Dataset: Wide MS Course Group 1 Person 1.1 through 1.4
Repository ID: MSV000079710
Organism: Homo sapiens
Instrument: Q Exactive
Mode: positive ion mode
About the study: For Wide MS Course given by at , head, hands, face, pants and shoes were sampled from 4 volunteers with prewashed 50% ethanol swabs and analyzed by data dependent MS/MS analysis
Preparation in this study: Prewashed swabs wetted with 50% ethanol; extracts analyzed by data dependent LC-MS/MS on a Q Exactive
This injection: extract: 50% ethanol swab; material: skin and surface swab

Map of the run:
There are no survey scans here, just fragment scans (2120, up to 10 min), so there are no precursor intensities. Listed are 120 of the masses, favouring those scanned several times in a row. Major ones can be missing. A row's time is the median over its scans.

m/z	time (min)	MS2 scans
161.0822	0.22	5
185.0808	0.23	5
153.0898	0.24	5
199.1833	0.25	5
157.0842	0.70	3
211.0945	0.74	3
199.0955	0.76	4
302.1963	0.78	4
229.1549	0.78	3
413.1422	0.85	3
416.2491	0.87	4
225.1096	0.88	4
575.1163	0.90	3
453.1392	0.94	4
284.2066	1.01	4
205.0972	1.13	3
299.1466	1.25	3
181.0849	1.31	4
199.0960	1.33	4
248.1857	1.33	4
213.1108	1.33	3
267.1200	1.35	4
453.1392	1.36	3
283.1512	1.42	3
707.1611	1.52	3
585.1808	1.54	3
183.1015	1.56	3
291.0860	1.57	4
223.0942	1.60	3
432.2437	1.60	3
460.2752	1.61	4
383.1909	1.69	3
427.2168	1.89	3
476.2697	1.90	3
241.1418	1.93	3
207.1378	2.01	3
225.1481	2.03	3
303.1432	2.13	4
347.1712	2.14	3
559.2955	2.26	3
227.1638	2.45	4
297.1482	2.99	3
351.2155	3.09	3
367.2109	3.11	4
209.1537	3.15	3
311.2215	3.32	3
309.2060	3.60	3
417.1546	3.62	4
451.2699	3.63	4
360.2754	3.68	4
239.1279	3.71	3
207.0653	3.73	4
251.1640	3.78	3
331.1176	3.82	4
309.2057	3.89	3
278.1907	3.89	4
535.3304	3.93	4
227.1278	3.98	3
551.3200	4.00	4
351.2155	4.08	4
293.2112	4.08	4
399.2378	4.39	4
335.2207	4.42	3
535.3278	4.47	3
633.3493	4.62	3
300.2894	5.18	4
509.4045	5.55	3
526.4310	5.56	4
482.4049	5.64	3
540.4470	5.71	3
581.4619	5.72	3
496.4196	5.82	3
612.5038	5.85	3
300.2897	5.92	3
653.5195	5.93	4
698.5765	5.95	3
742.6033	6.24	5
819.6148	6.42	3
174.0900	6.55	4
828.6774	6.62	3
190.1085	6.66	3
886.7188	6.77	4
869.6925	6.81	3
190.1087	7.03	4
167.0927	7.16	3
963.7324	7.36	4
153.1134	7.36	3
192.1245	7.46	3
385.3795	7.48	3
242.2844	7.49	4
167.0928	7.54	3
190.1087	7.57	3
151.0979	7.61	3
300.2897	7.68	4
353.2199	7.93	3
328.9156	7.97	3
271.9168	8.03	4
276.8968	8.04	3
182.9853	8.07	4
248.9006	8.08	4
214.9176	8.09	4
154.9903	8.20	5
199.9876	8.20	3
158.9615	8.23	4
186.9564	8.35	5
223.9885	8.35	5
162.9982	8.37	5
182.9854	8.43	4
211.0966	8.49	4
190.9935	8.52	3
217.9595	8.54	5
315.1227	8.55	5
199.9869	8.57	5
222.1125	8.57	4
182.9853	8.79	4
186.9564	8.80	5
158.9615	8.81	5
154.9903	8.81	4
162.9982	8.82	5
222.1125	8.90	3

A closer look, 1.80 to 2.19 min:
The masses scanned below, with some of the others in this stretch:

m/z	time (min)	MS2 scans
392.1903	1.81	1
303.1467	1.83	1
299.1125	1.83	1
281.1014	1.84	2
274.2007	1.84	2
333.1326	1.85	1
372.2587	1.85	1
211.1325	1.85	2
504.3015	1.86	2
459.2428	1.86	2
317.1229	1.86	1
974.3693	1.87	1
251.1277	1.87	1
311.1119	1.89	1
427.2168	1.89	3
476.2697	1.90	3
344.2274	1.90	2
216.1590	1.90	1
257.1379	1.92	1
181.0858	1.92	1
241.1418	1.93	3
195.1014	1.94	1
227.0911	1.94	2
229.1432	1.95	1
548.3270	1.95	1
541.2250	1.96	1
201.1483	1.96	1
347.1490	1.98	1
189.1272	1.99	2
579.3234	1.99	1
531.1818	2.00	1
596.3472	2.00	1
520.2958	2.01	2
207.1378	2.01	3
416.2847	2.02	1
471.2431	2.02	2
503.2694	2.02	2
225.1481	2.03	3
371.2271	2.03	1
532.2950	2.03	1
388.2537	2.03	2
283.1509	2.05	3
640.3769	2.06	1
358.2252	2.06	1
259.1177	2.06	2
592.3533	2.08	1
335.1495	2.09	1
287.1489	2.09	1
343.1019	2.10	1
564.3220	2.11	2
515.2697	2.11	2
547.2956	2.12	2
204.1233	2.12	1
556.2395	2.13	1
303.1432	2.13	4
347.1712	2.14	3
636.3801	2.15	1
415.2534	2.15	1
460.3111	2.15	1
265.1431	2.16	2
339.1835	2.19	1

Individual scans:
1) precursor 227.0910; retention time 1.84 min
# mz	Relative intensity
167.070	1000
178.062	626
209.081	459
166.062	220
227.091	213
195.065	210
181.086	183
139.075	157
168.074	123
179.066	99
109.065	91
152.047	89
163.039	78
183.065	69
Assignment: Composition C11H15O5+; not identified further.
Fragment ions:
  227.091 precursor
  209.081 C11H13O4+ loss of H2O
  195.065 C10H11O4+ loss of CH4O
  183.065 C9H11O4+ loss of C2H4O
  181.086 C10H13O3+ loss of CH2O2
  178.062 C10H10O3+•
  167.070 C9H11O3+ loss of C2H4O2
  166.062 C9H10O3+•
  163.039 C9H7O3+
  139.075 C8H11O2+ loss of C3H4O3
  109.065 C7H9O+

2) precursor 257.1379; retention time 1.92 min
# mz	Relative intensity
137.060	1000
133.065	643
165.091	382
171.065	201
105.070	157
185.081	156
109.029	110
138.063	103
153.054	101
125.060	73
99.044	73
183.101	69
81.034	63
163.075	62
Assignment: Likely formula C13H20O5 ([M+H]+, ion C13H21O5+).
Chance of each structure for C13H20O5 [M+H]+:
  17% 2-[4-(3-Hydroxypropyl)-2-methoxyphenoxy]-1,3-propanediol, COc1cc(CCCO)ccc1OC(CO)CO
  83% other
Fragment ions:
  185.081 C9H13O4+ loss of C4H8O
  183.101 C10H15O3+ loss of C3H6O2
  171.065 C8H11O4+ loss of C5H10O
  165.091 C10H13O2+ loss of C3H8O3
  163.075 C10H11O2+
  153.054 C8H9O3+
  137.060 C8H9O2+
  133.065 C9H9O+
  125.060 C7H9O2+
  109.029 C6H5O2+
  105.070 C8H9+
  99.044 C5H7O2+
  81.034 C5H5O+

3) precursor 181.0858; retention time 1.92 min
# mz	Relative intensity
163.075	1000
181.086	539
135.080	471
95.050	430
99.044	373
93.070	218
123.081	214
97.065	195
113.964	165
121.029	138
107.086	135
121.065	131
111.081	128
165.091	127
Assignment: Composition C10H13O3+; not identified further.
Fragment ions:
  181.086 precursor
  163.075 C10H11O2+ loss of H2O
  135.080 C9H11O+ loss of CH2O2
  123.081 C8H11O+ loss of C2H2O2
  121.065 C8H9O+ loss of C2H4O2
  121.029 C7H5O2+ loss of C3H8O
  111.081 C7H11O+ loss of C3H2O2
  107.086 C8H11+ loss of C2H2O3
  99.044 C5H7O2+ loss of C5H6O
  97.065 C6H9O+ loss of C4H4O2
  95.050 C6H7O+ loss of C4H6O2
  93.070 C7H9+ loss of C3H4O3

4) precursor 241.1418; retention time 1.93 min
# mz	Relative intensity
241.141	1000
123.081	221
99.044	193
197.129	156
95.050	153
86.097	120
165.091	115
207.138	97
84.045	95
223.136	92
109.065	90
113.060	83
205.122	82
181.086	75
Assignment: By mass alone: 123.081 C8H11O+, 113.060 C6H9O2+, 109.065 C7H9O+, 99.044 C5H7O2+, 86.097 C5H12N+.

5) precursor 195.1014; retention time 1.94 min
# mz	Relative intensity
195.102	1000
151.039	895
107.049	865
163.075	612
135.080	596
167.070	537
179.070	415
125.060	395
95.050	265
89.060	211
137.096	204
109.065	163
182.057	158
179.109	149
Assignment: Composition C11H15O3+; not identified further.
Fragment ions:
  195.102 precursor
  179.070 C10H11O3+ loss of CH4
  167.070 C9H11O3+ loss of C2H4
  163.075 C10H11O2+ loss of CH4O
  151.039 C8H7O3+ loss of C3H8
  137.096 C9H13O+ loss of C2H2O2
  135.080 C9H11O+ loss of C2H4O2
  125.060 C7H9O2+ loss of C4H6O
  109.065 C7H9O+ loss of C4H6O2
  107.049 C7H7O+ loss of C4H8O2
  95.050 C6H7O+

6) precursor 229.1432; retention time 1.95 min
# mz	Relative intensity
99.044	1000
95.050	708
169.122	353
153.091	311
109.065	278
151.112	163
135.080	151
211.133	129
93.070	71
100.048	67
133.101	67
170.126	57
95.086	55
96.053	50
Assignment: Likely formula C12H20O4 ([M+H]+, ion C12H21O4+).
Fragment ions:
  211.133 C12H19O3+ loss of H2O
  169.122 C10H17O2+ loss of C2H4O2
  153.091 C9H13O2+ loss of C3H8O2
  151.112 C10H15O+ loss of C2H6O3
  135.080 C9H11O+
  133.101 C10H13+
  109.065 C7H9O+
  99.044 C5H7O2+
  95.086 C7H11+
  95.050 C6H7O+
  93.070 C7H9+

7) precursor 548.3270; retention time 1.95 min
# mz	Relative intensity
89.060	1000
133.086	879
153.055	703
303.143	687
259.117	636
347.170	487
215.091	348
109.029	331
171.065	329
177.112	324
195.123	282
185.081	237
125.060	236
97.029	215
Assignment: Likely formula C23H46O13 ([M+NH4]+, ion C23H50NO13+).
Fragment ions:
  259.117 C12H19O6+
  215.091 C10H15O5+
  195.123 C8H19O5+
  185.081 C9H13O4+
  177.112 C8H17O4+
  171.065 C8H11O4+
  153.055 C8H9O3+
  133.086 C6H13O3+
  125.060 C7H9O2+
  109.029 C6H5O2+
  97.029 C5H5O2+
  89.060 C4H9O2+

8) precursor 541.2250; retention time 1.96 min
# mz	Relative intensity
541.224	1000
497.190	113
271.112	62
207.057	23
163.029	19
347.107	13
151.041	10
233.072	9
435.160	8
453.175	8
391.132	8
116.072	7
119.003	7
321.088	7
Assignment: Best ion formula, uncertain: C21H42KO13+. Another ion of the same compound would help confirm this.

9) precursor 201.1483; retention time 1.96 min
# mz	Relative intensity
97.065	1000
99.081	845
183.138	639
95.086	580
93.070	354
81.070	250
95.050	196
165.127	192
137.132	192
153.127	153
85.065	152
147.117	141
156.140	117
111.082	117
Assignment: Likely formula C11H20O3 ([M+H]+, ion C11H21O3+).
Fragment ions:
  183.138 C11H19O2+ loss of H2O
  165.127 C11H17O+ loss of 2 H2O
  153.127 C10H17O+ loss of CH4O2
  147.117 C11H15+ loss of 3 H2O
  137.132 C10H17+ loss of CH2O2 + H2O
  99.081 C6H11O+
  97.065 C6H9O+
  95.086 C7H11+
  95.050 C6H7O+
  93.070 C7H9+
  85.065 C5H9O+
  81.070 C6H9+

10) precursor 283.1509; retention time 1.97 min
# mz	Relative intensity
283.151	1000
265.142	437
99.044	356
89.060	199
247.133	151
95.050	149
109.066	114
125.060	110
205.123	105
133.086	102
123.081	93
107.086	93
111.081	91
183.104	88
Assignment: Likely formula C13H24O5 ([M+Na]+, ion C13H24NaO5+). This scan alone may not settle the call.
Fragment ions:
  283.151 precursor
  265.142 C13H22NaO4+ loss of H2O
  205.123 C13H17O2+
  133.086 C6H13O3+
  125.060 C7H9O2+
  123.081 C8H11O+
  111.081 C7H11O+
  107.086 C8H11+
  99.044 C5H7O2+
  95.050 C6H7O+
  89.060 C4H9O2+

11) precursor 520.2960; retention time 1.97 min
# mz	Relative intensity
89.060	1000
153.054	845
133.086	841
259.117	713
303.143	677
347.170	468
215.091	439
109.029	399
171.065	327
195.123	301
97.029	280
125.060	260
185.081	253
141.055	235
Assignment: Likely formula C21H42O13 ([M+NH4]+, ion C21H46NO13+). Likely class: Organooxygen compounds.
Fragment ions:
  259.117 C12H19O6+
  215.091 C10H15O5+
  195.123 C8H19O5+
  185.081 C9H13O4+
  171.065 C8H11O4+
  153.054 C8H9O3+
  141.055 C7H9O3+
  133.086 C6H13O3+
  125.060 C7H9O2+
  109.029 C6H5O2+
  97.029 C5H5O2+
  89.060 C4H9O2+

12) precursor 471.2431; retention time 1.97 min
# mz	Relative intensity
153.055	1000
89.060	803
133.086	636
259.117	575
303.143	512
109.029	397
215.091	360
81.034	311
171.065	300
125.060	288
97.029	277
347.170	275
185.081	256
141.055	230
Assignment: Likely formula C20H38O12 ([M+H]+, ion C20H39O12+).
Fragment ions:
  259.117 C12H19O6+
  215.091 C10H15O5+
  185.081 C9H13O4+
  171.065 C8H11O4+
  153.055 C8H9O3+
  141.055 C7H9O3+
  133.086 C6H13O3+
  125.060 C7H9O2+
  109.029 C6H5O2+
  97.029 C5H5O2+
  89.060 C4H9O2+
  81.034 C5H5O+

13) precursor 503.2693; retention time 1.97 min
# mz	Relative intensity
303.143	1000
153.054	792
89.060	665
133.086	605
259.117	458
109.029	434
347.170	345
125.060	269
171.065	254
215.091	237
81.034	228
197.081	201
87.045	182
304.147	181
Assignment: Elutes with scan 11, and together they fit one molecule, C21H42O13, as [M+NH4]+ there and [M+H]+ here. The ion is then C21H43O13+.
Fragment ions:
  259.117 C12H19O6+
  215.091 C10H15O5+
  197.081 C10H13O4+
  171.065 C8H11O4+
  153.054 C8H9O3+
  133.086 C6H13O3+
  125.060 C7H9O2+
  109.029 C6H5O2+
  89.060 C4H9O2+
  87.045 C4H7O2+
  81.034 C5H5O+

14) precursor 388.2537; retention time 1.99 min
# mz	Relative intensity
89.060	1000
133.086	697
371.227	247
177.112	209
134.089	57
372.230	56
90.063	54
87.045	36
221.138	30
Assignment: C16H34O9, seen as [M+NH4]+; assigned to Octaethylene glycol, OCCOCCOCCOCCOCCOCCOCCOCCO.
Chance of each structure for C16H34O9 [M+NH4]+:
  90% Octaethylene glycol, OCCOCCOCCOCCOCCOCCOCCOCCO
  10% other
Fragment ions:
  371.227 C16H35O9+ loss of NH3
  177.112 C8H17O4+ (*CCOCCOCCOCCO)
  133.086 C6H13O3+ (*CCOCCOCCO)
  89.060 C4H9O2+ (*CCOCCO)

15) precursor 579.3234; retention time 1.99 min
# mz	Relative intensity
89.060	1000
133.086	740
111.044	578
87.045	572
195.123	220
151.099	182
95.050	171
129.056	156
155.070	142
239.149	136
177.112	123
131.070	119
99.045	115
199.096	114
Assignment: Ranked ion formulas (unconfirmed): C25H47N4O11+ 0.10. By mass alone: 155.070 C8H11O3+, 133.086 C6H13O3+, 131.070 C6H11O3+, 111.044 C6H7O2+, 99.045 C5H7O2+, 95.050 C6H7O+, 89.060 C4H9O2+, 87.045 C4H7O2+.

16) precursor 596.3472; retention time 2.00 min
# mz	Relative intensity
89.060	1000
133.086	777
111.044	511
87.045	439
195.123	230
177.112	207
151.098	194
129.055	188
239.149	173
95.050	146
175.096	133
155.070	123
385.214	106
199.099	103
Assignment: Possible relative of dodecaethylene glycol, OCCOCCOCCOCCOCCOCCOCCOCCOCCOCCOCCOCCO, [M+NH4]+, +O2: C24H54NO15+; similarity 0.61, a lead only. By mass alone: 155.070 C8H11O3+, 133.086 C6H13O3+, 129.055 C6H9O3+, 111.044 C6H7O2+, 95.050 C6H7O+, 89.060 C4H9O2+, 87.045 C4H7O2+.

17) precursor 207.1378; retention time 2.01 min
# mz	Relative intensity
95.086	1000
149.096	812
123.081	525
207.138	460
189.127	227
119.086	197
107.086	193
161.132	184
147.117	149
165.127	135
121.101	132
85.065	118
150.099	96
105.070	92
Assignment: Composition C13H19O2+; not identified further.
Fragment ions:
  207.138 precursor
  189.127 C13H17O+ loss of H2O
  165.127 C11H17O+ loss of C2H2O
  161.132 C12H17+ loss of CH2O2
  149.096 C10H13O+ loss of C3H6O
  147.117 C11H15+ loss of C2H4O2
  123.081 C8H11O+ loss of C5H8O
  121.101 C9H13+ loss of C4H6O2
  119.086 C9H11+ loss of C4H8O2
  107.086 C8H11+
  105.070 C8H9+
  95.086 C7H11+
  85.065 C5H9O+

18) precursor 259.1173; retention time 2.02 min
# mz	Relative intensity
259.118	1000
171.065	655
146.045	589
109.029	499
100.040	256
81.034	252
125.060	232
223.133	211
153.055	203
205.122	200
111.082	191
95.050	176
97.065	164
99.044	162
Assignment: Composition C12H19O6+; not identified further.
Fragment ions:
  259.118 precursor
  171.065 C8H11O4+ loss of C4H8O2
  153.055 C8H9O3+
  125.060 C7H9O2+
  109.029 C6H5O2+
  99.044 C5H7O2+
  97.065 C6H9O+
  95.050 C6H7O+
  81.034 C5H5O+

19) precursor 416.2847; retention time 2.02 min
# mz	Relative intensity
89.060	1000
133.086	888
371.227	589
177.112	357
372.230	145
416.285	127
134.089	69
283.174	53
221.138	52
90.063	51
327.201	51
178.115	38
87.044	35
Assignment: Likely formula C18H38O9 ([M+NH4]+, ion C18H42NO9+).
Chance of each structure for C18H38O9 [M+NH4]+:
  41% 3,6,9,12,15,18,21,24-octaoxahexacosan-1-ol, CCOCCOCCOCCOCCOCCOCCOCCOCCO
  59% other
Fragment ions:
  416.285 precursor
  371.227 C16H35O9+ loss of C2H7N
  327.201 C14H31O8+ loss of C4H11NO
  283.174 C12H27O7+
  221.138 C10H21O5+
  177.112 C8H17O4+
  133.086 C6H13O3+
  89.060 C4H9O2+

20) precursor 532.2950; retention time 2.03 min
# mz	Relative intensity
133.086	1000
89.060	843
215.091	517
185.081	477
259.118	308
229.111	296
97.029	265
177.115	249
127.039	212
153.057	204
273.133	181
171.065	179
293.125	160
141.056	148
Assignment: Best ion formula, uncertain: C22H46NO13+. This spectrum alone may not be enough to confirm it.
Fragment ions:
  273.133 C13H21O6+
  259.118 C12H19O6+
  229.111 C14H15NO2+•
  215.091 C10H15O5+
  185.081 C9H13O4+
  177.115 C11H15NO+•
  171.065 C8H11O4+
  153.057 C11H7N+•
  133.086 C6H13O3+
  127.039 C6H7O3+
  97.029 C5H5O2+
  89.060 C4H9O2+

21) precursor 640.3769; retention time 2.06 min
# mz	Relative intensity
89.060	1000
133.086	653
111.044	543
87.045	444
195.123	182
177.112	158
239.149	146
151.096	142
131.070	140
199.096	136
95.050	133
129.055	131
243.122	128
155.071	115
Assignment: By mass alone: 155.071 C8H11O3+, 133.086 C6H13O3+, 131.070 C6H11O3+, 129.055 C6H9O3+, 111.044 C6H7O2+, 95.050 C6H7O+, 89.060 C4H9O2+, 87.045 C4H7O2+.

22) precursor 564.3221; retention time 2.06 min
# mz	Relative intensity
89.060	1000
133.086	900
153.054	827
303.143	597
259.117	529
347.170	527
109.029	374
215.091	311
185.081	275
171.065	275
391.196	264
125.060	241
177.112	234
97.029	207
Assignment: Likely formula C23H46O14 ([M+NH4]+, ion C23H50NO14+).
Fragment ions:
  303.143 C14H23O7+
  259.117 C12H19O6+
  215.091 C10H15O5+
  185.081 C9H13O4+
  177.112 C8H17O4+
  171.065 C8H11O4+
  153.054 C8H9O3+
  133.086 C6H13O3+
  125.060 C7H9O2+
  109.029 C6H5O2+
  97.029 C5H5O2+
  89.060 C4H9O2+

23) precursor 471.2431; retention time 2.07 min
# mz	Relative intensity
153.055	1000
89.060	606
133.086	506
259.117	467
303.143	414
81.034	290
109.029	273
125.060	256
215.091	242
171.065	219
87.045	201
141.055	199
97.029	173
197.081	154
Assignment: Likely formula C20H38O12 ([M+H]+, ion C20H39O12+).
Fragment ions:
  259.117 C12H19O6+
  215.091 C10H15O5+
  197.081 C10H13O4+
  171.065 C8H11O4+
  153.055 C8H9O3+
  141.055 C7H9O3+
  133.086 C6H13O3+
  125.060 C7H9O2+
  109.029 C6H5O2+
  97.029 C5H5O2+
  89.060 C4H9O2+
  87.045 C4H7O2+
  81.034 C5H5O+

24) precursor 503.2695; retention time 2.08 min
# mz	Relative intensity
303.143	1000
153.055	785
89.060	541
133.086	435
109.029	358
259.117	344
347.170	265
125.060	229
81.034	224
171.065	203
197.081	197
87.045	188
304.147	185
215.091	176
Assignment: Appears at about the same time as scan 11, and the two masses fit one molecule, C21H42O13, as [M+NH4]+ there and [M+H]+ here. So this ion is probably C21H43O13+.
Fragment ions:
  259.117 C12H19O6+
  215.091 C10H15O5+
  197.081 C10H13O4+
  171.065 C8H11O4+
  153.055 C8H9O3+
  133.086 C6H13O3+
  125.060 C7H9O2+
  109.029 C6H5O2+
  89.060 C4H9O2+
  87.045 C4H7O2+
  81.034 C5H5O+

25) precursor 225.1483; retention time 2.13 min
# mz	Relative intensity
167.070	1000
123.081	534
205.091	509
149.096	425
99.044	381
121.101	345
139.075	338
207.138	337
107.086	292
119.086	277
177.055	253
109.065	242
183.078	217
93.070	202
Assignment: Likely formula C13H20O3 ([M+H]+, ion C13H21O3+).
Fragment ions:
  207.138 C13H19O2+ loss of H2O
  167.070 C9H11O3+ loss of C4H10
  149.096 C10H13O+ loss of C3H8O2
  139.075 C8H11O2+ loss of C5H10O
  123.081 C8H11O+
  121.101 C9H13+
  119.086 C9H11+
  109.065 C7H9O+
  107.086 C8H11+
  99.044 C5H7O2+
  93.070 C7H9+

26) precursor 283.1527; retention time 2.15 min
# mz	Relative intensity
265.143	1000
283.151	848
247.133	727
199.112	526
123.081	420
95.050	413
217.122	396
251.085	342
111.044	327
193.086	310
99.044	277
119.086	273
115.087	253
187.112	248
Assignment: Ranked ion formulas (unconfirmed): C15H23O5+ 0.75. Under C15H23O5+: fragment formulas: 265.143 C15H21O4+, 247.133 C15H19O3+, 217.122 C14H17O2+, 199.112 C14H15O+, 193.086 C11H13O3+, 187.112 C13H15O+, 123.081 C8H11O+, 119.086 C9H11+, 111.044 C6H7O2+, 99.044 C5H7O2+, 95.050 C6H7O+. Neutral losses: H2O to 265.143, 2 H2O to 247.133.

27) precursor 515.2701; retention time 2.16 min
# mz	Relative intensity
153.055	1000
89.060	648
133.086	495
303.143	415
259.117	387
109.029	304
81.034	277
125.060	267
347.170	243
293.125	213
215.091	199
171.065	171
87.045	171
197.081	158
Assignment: Best ion formula, uncertain: C22H43O13+.
Fragment ions:
  293.125 C12H21O8+
  259.117 C12H19O6+
  215.091 C10H15O5+
  197.081 C10H13O4+
  171.065 C8H11O4+
  153.055 C8H9O3+
  133.086 C6H13O3+
  125.060 C7H9O2+
  109.029 C6H5O2+
  89.060 C4H9O2+
  87.045 C4H7O2+
  81.034 C5H5O+

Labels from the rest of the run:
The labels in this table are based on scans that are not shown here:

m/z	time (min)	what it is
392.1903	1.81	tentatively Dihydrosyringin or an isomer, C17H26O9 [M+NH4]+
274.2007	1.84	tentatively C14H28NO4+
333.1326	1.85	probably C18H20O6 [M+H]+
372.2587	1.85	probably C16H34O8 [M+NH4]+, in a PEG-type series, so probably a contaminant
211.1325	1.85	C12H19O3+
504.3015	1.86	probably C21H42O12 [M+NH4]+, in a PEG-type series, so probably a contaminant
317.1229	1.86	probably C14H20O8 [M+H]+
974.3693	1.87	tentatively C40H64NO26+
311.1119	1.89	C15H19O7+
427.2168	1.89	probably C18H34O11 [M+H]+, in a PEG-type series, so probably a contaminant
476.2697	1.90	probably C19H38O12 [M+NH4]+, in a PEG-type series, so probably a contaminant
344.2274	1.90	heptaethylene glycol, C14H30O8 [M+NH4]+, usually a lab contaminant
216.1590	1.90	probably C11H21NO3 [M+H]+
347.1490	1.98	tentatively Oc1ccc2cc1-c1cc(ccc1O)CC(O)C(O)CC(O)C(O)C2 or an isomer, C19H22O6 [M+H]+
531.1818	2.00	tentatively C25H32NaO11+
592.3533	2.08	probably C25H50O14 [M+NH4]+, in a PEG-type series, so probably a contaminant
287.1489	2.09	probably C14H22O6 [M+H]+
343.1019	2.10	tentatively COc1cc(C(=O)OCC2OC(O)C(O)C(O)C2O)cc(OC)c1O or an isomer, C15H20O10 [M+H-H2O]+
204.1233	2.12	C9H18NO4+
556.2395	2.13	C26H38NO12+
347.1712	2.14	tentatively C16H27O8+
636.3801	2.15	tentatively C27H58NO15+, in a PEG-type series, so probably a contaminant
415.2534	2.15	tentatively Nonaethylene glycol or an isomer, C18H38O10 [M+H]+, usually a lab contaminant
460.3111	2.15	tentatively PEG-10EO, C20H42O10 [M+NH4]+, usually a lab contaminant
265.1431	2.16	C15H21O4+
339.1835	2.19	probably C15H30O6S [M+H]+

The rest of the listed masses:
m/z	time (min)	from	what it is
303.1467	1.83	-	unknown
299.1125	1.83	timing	probably [M+H-H2O]+ of the molecule that gives 317.1229 (C14H20O8)
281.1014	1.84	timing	probably [M+H-2H2O]+ of the molecule that gives 317.1229 (C14H20O8)
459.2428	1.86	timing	probably [M+H]+ of the molecule that gives 476.2697 (C19H38O12), in a PEG-type series, so probably a contaminant
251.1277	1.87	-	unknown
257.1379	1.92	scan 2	probably C13H20O5 [M+H]+
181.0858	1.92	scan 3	C10H13O3+
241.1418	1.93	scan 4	unknown
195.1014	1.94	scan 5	C11H15O3+
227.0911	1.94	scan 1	C11H15O5+
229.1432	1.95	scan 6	probably C12H20O4 [M+H]+
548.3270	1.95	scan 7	probably C23H46O13 [M+NH4]+, in a PEG-type series, so probably a contaminant
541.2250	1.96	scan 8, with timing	probably [M+K]+ of the molecule that gives 520.2958 (C21H42O13), in a PEG-type series, so probably a contaminant
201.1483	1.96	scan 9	probably C11H20O3 [M+H]+
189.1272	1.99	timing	probably [M+H-2H2O]+ of the molecule that gives 225.1481 (C13H20O3)
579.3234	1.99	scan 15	unknown
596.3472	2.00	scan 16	unknown
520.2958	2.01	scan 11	probably C21H42O13 [M+NH4]+, in a PEG-type series, so probably a contaminant
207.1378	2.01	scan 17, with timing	probably [M+H-H2O]+ of the molecule that gives 225.1481 (C13H20O3)
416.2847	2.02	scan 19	probably C18H38O9 [M+NH4]+, in a PEG-type series, so probably a contaminant
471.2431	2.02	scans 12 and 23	probably C20H38O12 [M+H]+, in a PEG-type series, so probably a contaminant
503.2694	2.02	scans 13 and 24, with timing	probably [M+H]+ of the molecule that gives 520.2958 (C21H42O13), in a PEG-type series, so probably a contaminant
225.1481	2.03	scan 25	probably C13H20O3 [M+H]+
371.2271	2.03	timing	probably [M+H]+ of the molecule that gives 388.2537 (Octaethylene glycol), usually a lab contaminant
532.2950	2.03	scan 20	tentatively C22H46NO13+
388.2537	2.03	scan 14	Octaethylene glycol, C16H34O9 [M+NH4]+, usually a lab contaminant
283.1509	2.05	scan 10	probably C13H24O5 [M+Na]+
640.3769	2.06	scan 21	unknown
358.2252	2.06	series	probably a PEG-type polymer or detergent, one of a series 44.026 Da apart in neutral mass
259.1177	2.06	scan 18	C12H19O6+
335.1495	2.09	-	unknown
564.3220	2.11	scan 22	probably C23H46O14 [M+NH4]+, in a PEG-type series, so probably a contaminant
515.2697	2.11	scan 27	tentatively C22H43O13+, in a PEG-type series, so probably a contaminant
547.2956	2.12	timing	probably [M+H]+ of the molecule that gives 564.3220 (C23H46O14), in a PEG-type series, so probably a contaminant
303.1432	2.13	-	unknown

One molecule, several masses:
- At 1.86 min, 3 masses probably come from one molecule, C14H20O8: 317.1229 [M+H]+, 299.1125 [M+H-H2O]+ and 281.1014 [M+H-2H2O]+.
- At 1.90 min, 2 masses probably come from one molecule, C19H38O12, in a PEG-type series, so probably a contaminant: 476.2697 [M+NH4]+ and 459.2428 [M+H]+.
- At 2.01 min, 3 masses probably come from one molecule, C21H42O13, in a PEG-type series, so probably a contaminant: 520.2958 [M+NH4]+, 503.2694 [M+H]+ and 541.2250 [M+K]+.
- At 2.03 min, 3 masses probably come from one molecule, C13H20O3: 225.1481 [M+H]+, 207.1378 [M+H-H2O]+ and 189.1272 [M+H-2H2O]+.
- At 2.03 min, 2 masses probably come from one molecule, Octaethylene glycol (C16H34O9), usually a lab contaminant: 388.2537 [M+NH4]+ and 371.2271 [M+H]+.
- At 2.11 min, 2 masses probably come from one molecule, C23H46O14, in a PEG-type series, so probably a contaminant: 564.3220 [M+NH4]+ and 547.2956 [M+H]+.